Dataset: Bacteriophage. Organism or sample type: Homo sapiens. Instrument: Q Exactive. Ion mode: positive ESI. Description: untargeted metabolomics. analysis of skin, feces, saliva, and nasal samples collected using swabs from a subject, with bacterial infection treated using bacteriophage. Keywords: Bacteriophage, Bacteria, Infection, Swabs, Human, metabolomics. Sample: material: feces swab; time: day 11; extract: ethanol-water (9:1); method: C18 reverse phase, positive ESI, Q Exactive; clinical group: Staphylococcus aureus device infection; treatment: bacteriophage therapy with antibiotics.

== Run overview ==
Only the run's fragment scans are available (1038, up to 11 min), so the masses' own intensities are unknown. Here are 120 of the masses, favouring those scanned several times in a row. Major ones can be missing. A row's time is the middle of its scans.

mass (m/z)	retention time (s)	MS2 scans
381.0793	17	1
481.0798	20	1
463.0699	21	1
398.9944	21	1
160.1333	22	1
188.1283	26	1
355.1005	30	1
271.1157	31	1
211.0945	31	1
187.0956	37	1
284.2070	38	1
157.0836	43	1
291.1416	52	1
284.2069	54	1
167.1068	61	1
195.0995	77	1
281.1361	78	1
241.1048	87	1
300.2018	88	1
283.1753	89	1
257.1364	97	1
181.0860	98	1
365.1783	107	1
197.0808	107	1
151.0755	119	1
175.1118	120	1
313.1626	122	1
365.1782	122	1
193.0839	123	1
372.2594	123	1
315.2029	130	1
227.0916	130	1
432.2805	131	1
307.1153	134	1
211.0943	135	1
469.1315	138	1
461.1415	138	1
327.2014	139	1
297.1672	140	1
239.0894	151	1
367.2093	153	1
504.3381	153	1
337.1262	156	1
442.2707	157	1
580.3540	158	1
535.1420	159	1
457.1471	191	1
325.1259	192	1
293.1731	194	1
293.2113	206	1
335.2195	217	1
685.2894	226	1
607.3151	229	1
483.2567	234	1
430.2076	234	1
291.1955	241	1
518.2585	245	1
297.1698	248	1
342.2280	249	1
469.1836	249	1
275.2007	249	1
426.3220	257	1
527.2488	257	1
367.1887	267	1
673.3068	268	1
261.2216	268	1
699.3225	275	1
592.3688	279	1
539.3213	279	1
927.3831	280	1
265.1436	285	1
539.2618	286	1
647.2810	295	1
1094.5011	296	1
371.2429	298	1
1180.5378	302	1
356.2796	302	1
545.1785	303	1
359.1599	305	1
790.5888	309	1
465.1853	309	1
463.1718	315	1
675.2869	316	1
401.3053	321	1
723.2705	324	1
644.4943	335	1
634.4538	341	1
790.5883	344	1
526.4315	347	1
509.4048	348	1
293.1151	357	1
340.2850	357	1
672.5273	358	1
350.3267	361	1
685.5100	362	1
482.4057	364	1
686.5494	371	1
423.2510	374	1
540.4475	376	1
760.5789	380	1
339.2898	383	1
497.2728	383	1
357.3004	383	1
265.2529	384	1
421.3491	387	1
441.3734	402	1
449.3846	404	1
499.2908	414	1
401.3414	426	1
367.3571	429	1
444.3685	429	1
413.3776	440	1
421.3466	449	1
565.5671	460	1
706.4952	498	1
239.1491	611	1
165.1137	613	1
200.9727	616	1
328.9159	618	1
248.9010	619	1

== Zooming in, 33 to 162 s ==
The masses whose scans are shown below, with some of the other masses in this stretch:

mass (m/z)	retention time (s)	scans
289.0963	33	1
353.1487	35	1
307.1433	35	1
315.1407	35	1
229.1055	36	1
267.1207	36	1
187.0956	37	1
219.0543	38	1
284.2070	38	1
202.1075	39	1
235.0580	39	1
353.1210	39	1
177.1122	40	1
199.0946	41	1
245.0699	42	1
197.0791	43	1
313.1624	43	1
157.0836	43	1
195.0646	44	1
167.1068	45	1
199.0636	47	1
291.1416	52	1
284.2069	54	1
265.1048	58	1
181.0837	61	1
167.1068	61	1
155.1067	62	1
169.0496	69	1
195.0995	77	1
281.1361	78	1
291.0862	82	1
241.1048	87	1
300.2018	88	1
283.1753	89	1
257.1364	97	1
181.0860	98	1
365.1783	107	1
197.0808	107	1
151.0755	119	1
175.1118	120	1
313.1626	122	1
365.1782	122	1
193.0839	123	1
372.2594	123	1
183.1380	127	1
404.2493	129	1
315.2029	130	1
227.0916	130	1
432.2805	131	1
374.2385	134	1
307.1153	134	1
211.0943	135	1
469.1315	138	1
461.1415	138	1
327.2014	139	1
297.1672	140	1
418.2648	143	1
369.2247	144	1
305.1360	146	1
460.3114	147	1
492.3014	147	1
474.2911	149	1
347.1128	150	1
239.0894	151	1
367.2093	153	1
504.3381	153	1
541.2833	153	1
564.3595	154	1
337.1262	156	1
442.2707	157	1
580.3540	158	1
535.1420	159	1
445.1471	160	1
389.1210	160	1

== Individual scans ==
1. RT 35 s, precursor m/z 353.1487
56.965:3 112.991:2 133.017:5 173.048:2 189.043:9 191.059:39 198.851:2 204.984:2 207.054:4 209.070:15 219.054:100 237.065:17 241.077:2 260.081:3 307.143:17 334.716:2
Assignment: Formula candidates: C12H25N4O6S+, score 0.17; C16H27NaO5P+, score 0.08. Neutral losses: CH2O2 to 307.143.

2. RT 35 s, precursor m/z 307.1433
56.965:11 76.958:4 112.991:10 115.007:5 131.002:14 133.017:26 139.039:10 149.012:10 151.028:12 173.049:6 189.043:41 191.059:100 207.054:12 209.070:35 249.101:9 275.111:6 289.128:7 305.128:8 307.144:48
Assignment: Likely calcium adduct ion: CaC12H27O6+.

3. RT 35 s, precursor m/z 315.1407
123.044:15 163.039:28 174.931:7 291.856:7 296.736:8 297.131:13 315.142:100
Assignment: Formula candidates: C13H24NaO7+, score 0.51. Top candidate: [M+Na]+ of C13H24O7. Under C13H24NaO7+: peaks explained: 297.131 C13H22NaO6+, 163.039 C9H7O3+, 123.044 C7H7O2+. Neutral losses: H2O to 297.131.

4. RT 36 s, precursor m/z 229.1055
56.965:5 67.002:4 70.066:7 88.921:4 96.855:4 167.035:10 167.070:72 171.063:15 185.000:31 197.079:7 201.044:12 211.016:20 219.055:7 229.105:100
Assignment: Neutral losses: CH4O to 197.079. By mass alone: 70.066 C4H8N+.

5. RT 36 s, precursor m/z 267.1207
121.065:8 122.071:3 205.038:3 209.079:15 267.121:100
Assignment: Best ion formula, uncertain: C12H20NaO5+.
Fragment ions:
  121.065 = C8H9O+
  209.079 = C9H14NaO4+
  267.121 = C12H20NaO5+ (precursor)

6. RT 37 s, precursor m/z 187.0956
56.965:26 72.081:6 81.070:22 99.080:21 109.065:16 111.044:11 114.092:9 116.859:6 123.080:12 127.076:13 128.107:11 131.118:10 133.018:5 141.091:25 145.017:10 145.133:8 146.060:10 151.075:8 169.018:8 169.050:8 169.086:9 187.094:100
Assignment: Neutral losses: H2O to 169.086, 2 H2O to 151.075, CH2O2 to 141.091, CH2O2 + H2O to 123.080. By mass alone: 141.091 C8H13O2+, 127.076 C7H11O2+, 123.080 C8H11O+, 114.092 C6H12NO+, 111.044 C6H7O2+, 109.065 C7H9O+, 99.080 C6H11O+, 81.070 C6H9+.

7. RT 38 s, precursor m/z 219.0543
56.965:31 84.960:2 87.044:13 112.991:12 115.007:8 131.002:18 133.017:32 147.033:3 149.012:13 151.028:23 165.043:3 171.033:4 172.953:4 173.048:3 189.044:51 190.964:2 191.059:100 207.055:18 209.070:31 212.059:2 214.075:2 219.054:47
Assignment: Likely calcium adduct ion: CaC7H15O5+.

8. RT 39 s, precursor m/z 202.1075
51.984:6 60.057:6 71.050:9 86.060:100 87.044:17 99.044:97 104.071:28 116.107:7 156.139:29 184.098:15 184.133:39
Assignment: [M+H]+ of C9H15NO4, probably 4-(4-oxopentanoylamino)butanoic acid, CC(=O)CCC(=O)NCCCC(=O)O.
Ranked candidates for C9H15NO4 [M+H]+:
  4-(4-oxopentanoylamino)butanoic acid, CC(=O)CCC(=O)NCCCC(=O)O, p=75%
  other, p=25%
Fragment ions:
  71.050 = C4H7O+ (*CCC(C)=O)
  86.060 = C4H8NO+
  87.044 = C4H7O2+ (*CCCC(=O)O)
  99.044 = C5H7O2+ (*C(=O)CCC(C)=O)
  104.071 = C4H10NO2+ (*NCCCC(=O)O)
  116.107 = C6H14NO+
  184.098 = C9H14NO3+

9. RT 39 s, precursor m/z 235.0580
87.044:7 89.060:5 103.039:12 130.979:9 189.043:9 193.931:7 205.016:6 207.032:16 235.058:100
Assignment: Best ion formula, uncertain: C10H12NaO5+. This ion alone may not settle the call.

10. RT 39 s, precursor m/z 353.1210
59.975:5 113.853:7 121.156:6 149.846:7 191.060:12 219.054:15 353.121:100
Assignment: Best ion formula, uncertain: C13H25N2O5S2+. A better scan would help confirm this.

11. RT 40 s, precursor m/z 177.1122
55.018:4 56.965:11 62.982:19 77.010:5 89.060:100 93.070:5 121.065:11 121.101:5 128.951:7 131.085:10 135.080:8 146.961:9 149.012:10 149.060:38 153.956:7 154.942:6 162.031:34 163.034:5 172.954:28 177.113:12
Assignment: The ion is C8H17O4+.

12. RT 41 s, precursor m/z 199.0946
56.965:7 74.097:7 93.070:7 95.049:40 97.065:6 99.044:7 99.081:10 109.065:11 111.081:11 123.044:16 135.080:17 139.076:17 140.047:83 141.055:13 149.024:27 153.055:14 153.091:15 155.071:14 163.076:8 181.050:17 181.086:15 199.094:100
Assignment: The ion is C8H16NaO4+. This ion alone may not settle the call.

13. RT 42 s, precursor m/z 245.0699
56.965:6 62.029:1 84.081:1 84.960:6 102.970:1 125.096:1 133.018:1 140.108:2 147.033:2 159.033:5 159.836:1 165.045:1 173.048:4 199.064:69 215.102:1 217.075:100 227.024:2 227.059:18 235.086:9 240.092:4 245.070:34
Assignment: Reads as metal adduct ion.

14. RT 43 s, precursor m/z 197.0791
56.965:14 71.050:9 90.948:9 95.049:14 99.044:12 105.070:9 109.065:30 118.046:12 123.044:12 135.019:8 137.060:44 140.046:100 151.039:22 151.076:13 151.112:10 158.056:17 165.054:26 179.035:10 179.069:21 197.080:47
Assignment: Neutral losses: H2O to 179.069. By mass alone: 140.046 C5H6N3O2+, 123.044 C7H7O2+, 109.065 C7H9O+, 105.070 C8H9+, 99.044 C5H7O2+, 95.049 C6H7O+, 71.050 C4H7O+.

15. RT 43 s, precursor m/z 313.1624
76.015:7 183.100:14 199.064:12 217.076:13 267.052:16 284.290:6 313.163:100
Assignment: Best ion formula, uncertain: C14H26NaO6+. A better scan would help confirm this.

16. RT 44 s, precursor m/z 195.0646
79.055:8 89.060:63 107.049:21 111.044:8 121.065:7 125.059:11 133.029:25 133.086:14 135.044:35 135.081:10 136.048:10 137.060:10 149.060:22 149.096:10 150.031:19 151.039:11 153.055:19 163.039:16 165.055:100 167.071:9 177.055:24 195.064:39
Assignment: C10H11O4+; most likely C10H10O4 as [M+H]+. No structure assigned.
Fragment ions:
  79.055 = C6H7+
  107.049 = C7H7O+
  111.044 = C6H7O2+
  121.065 = C8H9O+
  125.059 = C7H9O2+
  133.029 = C8H5O2+
  135.044 = C8H7O2+
  137.060 = C8H9O2+
  149.060 = C9H9O2+
  150.031 = C8H6O3+•
  151.039 = C8H7O3+
  153.055 = C8H9O3+
  163.039 = C9H7O3+
  165.055 = C9H9O3+
  167.071 = C9H11O3+
  177.055 = C10H9O3+
  195.064 = C10H11O4+ (precursor)

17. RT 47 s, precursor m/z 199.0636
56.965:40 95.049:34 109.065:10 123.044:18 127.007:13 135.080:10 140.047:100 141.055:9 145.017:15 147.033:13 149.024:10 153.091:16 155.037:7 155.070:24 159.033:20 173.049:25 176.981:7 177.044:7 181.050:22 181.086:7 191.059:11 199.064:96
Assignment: By mass alone: 135.080 C9H11O+, 109.065 C7H9O+, 95.049 C6H7O+.

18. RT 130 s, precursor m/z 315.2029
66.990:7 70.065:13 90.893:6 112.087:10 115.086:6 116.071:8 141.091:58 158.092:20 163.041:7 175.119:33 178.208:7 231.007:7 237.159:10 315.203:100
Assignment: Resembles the [M+H]+ spectrum of a known compound (CCCC=CC(=O)NC(CCCNC(=N)N)C(=O)O, m/z 271.1765); the precursor differs by +C2H4O. That gives C14H26N4O4 ([M+H]+). The link is tentative.
Fragment ions:
  70.065 = C4H8N+
  112.087 = C5H10N3+
  115.086 = C5H11N2O+
  116.071 = C5H10NO2+
  141.091 = C8H13O2+
  158.092 = C6H12N3O2+
  175.119 = C6H15N4O2+
  237.159 = C13H21N2O2+
  315.203 = C14H27N4O4+ (precursor)

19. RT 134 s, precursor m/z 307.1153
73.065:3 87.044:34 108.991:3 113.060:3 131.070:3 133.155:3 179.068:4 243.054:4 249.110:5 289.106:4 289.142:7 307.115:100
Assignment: C14H20NaO6+; most likely C14H20O6 as [M+Na]+. No structure assigned.
Fragment ions:
  73.065 = C4H9O+
  87.044 = C4H7O2+
  108.991 = C3H2NaO3+
  113.060 = C6H9O2+
  131.070 = C6H11O3+
  179.068 = C8H12NaO3+
  249.110 = C12H18NaO4+
  289.106 = C14H18NaO5+
  307.115 = C14H20NaO6+ (precursor)

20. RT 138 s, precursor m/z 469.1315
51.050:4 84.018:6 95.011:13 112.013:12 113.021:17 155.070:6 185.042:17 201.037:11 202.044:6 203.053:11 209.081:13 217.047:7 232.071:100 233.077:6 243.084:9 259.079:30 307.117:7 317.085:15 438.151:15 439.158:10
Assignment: C19H26NaO12+; most likely C19H26O12 as [M+Na]+. No structure assigned.
Fragment ions:
  95.011 = C3H4NaO2+
  113.021 = C3H6NaO3+
  155.070 = C8H11O3+
  185.042 = C6H10NaO5+
  201.037 = C6H10NaO6+
  203.053 = C6H12NaO6+
  209.081 = C11H13O4+
  217.047 = C10H10NaO4+
  232.071 = C11H13NaO4+•
  243.084 = C9H16NaO6+
  259.079 = C9H16NaO7+
  317.085 = C11H18NaO9+

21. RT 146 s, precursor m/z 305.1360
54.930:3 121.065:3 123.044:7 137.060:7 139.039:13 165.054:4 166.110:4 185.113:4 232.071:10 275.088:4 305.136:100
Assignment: C15H22NaO5+; most likely C15H22O5 as [M+Na]+. No structure assigned.
Fragment ions:
  121.065 = C8H9O+
  123.044 = C7H7O2+
  137.060 = C8H9O2+
  139.039 = C7H7O3+
  165.054 = C9H9O3+
  232.071 = C11H13NaO4+•
  305.136 = C15H22NaO5+ (precursor)

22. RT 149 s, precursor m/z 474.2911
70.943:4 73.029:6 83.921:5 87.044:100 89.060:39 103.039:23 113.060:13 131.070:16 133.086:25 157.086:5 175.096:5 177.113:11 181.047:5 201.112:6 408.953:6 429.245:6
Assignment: C20H44NO11+; most likely C20H40O11 as [M+NH4]+. No structure assigned. Class: Organooxygen compounds.
Ranked candidates for C20H40O11 [M+NH4]+:
  CC(=O)OCCOCCOCCOCCOCCOCCOCCOCCOCCO (in silico), p=23%
  other, p=77%
Fragment ions:
  73.029 = C3H5O2+
  87.044 = C4H7O2+
  89.060 = C4H9O2+
  103.039 = C4H7O3+
  113.060 = C6H9O2+
  131.070 = C6H11O3+
  133.086 = C6H13O3+
  157.086 = C8H13O3+
  177.113 = C8H17O4+
  201.112 = C10H17O4+

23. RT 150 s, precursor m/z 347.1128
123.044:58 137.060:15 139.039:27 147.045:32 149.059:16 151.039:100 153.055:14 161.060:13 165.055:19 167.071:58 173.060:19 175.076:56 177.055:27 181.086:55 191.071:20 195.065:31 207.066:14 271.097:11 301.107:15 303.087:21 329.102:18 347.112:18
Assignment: C18H19O7+; most likely C18H18O7 as [M+H]+. No structure assigned.
Fragment ions:
  123.044 = C7H7O2+
  137.060 = C8H9O2+
  139.039 = C7H7O3+
  147.045 = C9H7O2+
  149.059 = C9H9O2+
  151.039 = C8H7O3+
  153.055 = C8H9O3+
  161.060 = C10H9O2+
  165.055 = C9H9O3+
  167.071 = C9H11O3+
  173.060 = C11H9O2+
  175.076 = C11H11O2+
  177.055 = C10H9O3+
  181.086 = C10H13O3+
  191.071 = C11H11O3+
  195.065 = C10H11O4+
  207.066 = C11H11O4+
  271.097 = C16H15O4+
  301.107 = C17H17O5+
  303.087 = C16H15O6+
  329.102 = C18H17O6+
  347.112 = C18H19O7+ (precursor)

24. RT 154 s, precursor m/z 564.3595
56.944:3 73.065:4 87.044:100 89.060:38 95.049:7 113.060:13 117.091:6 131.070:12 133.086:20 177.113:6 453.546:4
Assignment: [M+NH4]+ of C24H50O13, probably dodecaethylene glycol, OCCOCCOCCOCCOCCOCCOCCOCCOCCOCCOCCOCCO.
Ranked candidates for C24H50O13 [M+NH4]+:
  dodecaethylene glycol, OCCOCCOCCOCCOCCOCCOCCOCCOCCOCCOCCOCCO, p=86%
  other, p=14%
Fragment ions:
  87.044 = C4H7O2+
  89.060 = C4H9O2+ (*CCOCCO)
  95.049 = C6H7O+
  113.060 = C6H9O2+
  117.091 = C6H13O2+
  131.070 = C6H11O3+
  133.086 = C6H13O3+ (*CCOCCOCCO)
  177.113 = C8H17O4+ (*CCOCCOCCOCCO)

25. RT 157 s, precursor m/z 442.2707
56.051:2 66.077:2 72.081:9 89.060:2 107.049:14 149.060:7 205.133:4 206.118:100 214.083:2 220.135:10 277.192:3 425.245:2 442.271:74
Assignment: C25H36N3O4+; most likely C25H35N3O4 as [M+H]+. No structure assigned. Class: Phenols.
Ranked candidates for C25H35N3O4 [M+H]+:
  NCCCCN(CCCNC(=O)CCc1ccc(O)cc1)C(=O)CCc1ccc(O)cc1 (in silico), p=17%
  O=C(CCc1ccc(O)cc1)NCCCCNCCCNC(=O)CCc1ccc(O)cc1 (in silico), p=3%
  other, p=80%
Fragment ions:
  72.081 = C4H10N+
  107.049 = C7H7O+
  149.060 = C9H9O2+
  206.118 = C12H16NO2+
  442.271 = C25H36N3O4+ (precursor)

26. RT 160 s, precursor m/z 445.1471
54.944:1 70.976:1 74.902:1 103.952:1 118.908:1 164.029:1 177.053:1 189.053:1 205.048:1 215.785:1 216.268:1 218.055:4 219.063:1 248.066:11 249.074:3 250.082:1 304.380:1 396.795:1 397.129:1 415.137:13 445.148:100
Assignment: C21H26NaO9+; most likely C21H26O9 as [M+Na]+. No structure assigned.
Ranked candidates for C21H26O9 [M+Na]+:
  COc1cc(C(O)C(CO)Oc2c(OC)cc(C(=O)CCO)cc2OC)ccc1O, p=51%
  other, p=49%
Fragment ions:
  177.053 = C8H10NaO3+
  189.053 = C9H10NaO3+
  205.048 = C9H10NaO4+
  218.055 = C10H11NaO4+•
  219.063 = C10H12NaO4+
  248.066 = C11H13NaO5+•
  249.074 = C11H14NaO5+
  415.137 = C20H24NaO8+
  445.148 = C21H26NaO9+ (precursor)

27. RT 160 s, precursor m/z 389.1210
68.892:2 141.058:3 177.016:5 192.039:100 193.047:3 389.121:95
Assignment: C18H22NaO8+; most likely C18H22O8 as [M+Na]+. No structure assigned.
Ranked candidates for C18H22O8 [M+Na]+:
  COc1cc(C(O)C(CO)Oc2c(OC)cc(O)cc2OC)ccc1O, p=15%
  COc1cc(C(O)COc2c(OC)cc(O)cc2OC)cc(OC)c1O (in silico), p=3%
  other, p=82%
Fragment ions:
  177.016 = C7H6NaO4+
  192.039 = C8H9NaO4+•
  389.121 = C18H22NaO8+ (precursor)

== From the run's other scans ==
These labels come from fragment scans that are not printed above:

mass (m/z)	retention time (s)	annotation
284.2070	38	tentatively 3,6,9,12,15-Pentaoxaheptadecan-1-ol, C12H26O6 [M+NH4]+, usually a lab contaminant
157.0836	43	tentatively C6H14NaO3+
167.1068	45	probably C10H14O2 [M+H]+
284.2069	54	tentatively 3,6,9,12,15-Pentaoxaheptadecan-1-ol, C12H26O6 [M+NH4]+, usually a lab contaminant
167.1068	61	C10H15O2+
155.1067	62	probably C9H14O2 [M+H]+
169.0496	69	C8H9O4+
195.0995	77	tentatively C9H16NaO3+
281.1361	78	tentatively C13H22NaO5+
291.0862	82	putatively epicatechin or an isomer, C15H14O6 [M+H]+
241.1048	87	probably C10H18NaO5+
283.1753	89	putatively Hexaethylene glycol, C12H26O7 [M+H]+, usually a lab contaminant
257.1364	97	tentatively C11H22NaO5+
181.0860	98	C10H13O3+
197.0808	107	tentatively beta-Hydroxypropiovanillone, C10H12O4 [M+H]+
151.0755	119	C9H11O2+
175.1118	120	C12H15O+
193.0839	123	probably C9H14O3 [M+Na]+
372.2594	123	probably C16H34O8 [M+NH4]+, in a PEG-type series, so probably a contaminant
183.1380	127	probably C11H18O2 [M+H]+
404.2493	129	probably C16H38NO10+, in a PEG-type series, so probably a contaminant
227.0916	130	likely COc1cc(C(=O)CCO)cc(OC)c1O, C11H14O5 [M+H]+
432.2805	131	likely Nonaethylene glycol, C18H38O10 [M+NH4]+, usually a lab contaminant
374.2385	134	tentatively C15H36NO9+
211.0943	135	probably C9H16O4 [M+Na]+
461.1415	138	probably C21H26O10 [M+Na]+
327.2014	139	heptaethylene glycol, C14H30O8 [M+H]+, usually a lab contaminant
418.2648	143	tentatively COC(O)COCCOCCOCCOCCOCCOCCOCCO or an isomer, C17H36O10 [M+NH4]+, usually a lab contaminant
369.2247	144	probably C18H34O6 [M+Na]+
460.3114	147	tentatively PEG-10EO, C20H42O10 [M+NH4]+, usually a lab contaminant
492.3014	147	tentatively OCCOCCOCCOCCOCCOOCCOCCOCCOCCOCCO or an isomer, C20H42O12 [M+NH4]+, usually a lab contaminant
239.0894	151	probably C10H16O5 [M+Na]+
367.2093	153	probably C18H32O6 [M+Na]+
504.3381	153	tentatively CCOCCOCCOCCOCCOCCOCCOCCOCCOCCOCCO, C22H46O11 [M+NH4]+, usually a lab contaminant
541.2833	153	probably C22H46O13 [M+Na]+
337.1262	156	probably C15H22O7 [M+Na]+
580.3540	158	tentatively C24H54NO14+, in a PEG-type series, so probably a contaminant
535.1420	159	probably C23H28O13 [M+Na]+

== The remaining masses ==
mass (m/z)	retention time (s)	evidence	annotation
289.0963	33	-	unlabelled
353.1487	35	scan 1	unlabelled
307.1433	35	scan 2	probably a calcium adduct ion
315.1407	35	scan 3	unlabelled
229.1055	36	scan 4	unlabelled
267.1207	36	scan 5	tentatively C12H20NaO5+
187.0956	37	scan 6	unlabelled
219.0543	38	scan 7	probably a calcium adduct ion
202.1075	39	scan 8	likely 4-(4-oxopentanoylamino)butanoic acid, C9H15NO4 [M+H]+
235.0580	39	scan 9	tentatively C10H12NaO5+
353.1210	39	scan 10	tentatively C13H25N2O5S2+
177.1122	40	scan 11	probably C8H17O4+
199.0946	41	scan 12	probably C8H16NaO4+
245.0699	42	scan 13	probably a metal adduct ion
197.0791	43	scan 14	unlabelled
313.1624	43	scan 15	tentatively C14H26NaO6+
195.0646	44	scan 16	probably C10H10O4 [M+H]+
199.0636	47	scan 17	unlabelled
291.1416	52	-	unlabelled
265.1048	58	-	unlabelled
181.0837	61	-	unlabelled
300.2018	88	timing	probably [M+NH4]+ of the molecule that gives 283.1753 (putatively Hexaethylene glycol), usually a lab contaminant
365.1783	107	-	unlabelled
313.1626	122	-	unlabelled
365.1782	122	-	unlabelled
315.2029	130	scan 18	probably C14H26N4O4 [M+H]+
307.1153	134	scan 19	probably C14H20O6 [M+Na]+
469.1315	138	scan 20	probably C19H26O12 [M+Na]+
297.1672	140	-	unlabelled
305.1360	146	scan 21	probably C15H22O5 [M+Na]+
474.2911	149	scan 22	probably C20H40O11 [M+NH4]+
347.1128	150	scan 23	probably C18H18O7 [M+H]+
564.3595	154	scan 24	likely dodecaethylene glycol, C24H50O13 [M+NH4]+, usually a lab contaminant
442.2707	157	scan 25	probably C25H35N3O4 [M+H]+
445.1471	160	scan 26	probably C21H26O9 [M+Na]+
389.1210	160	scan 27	probably C18H22O8 [M+Na]+

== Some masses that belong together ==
- At 89 s, 2 masses probably come from one molecule, putatively Hexaethylene glycol (C12H26O7), usually a lab contaminant: 283.1753 [M+H]+ and 300.2018 [M+NH4]+.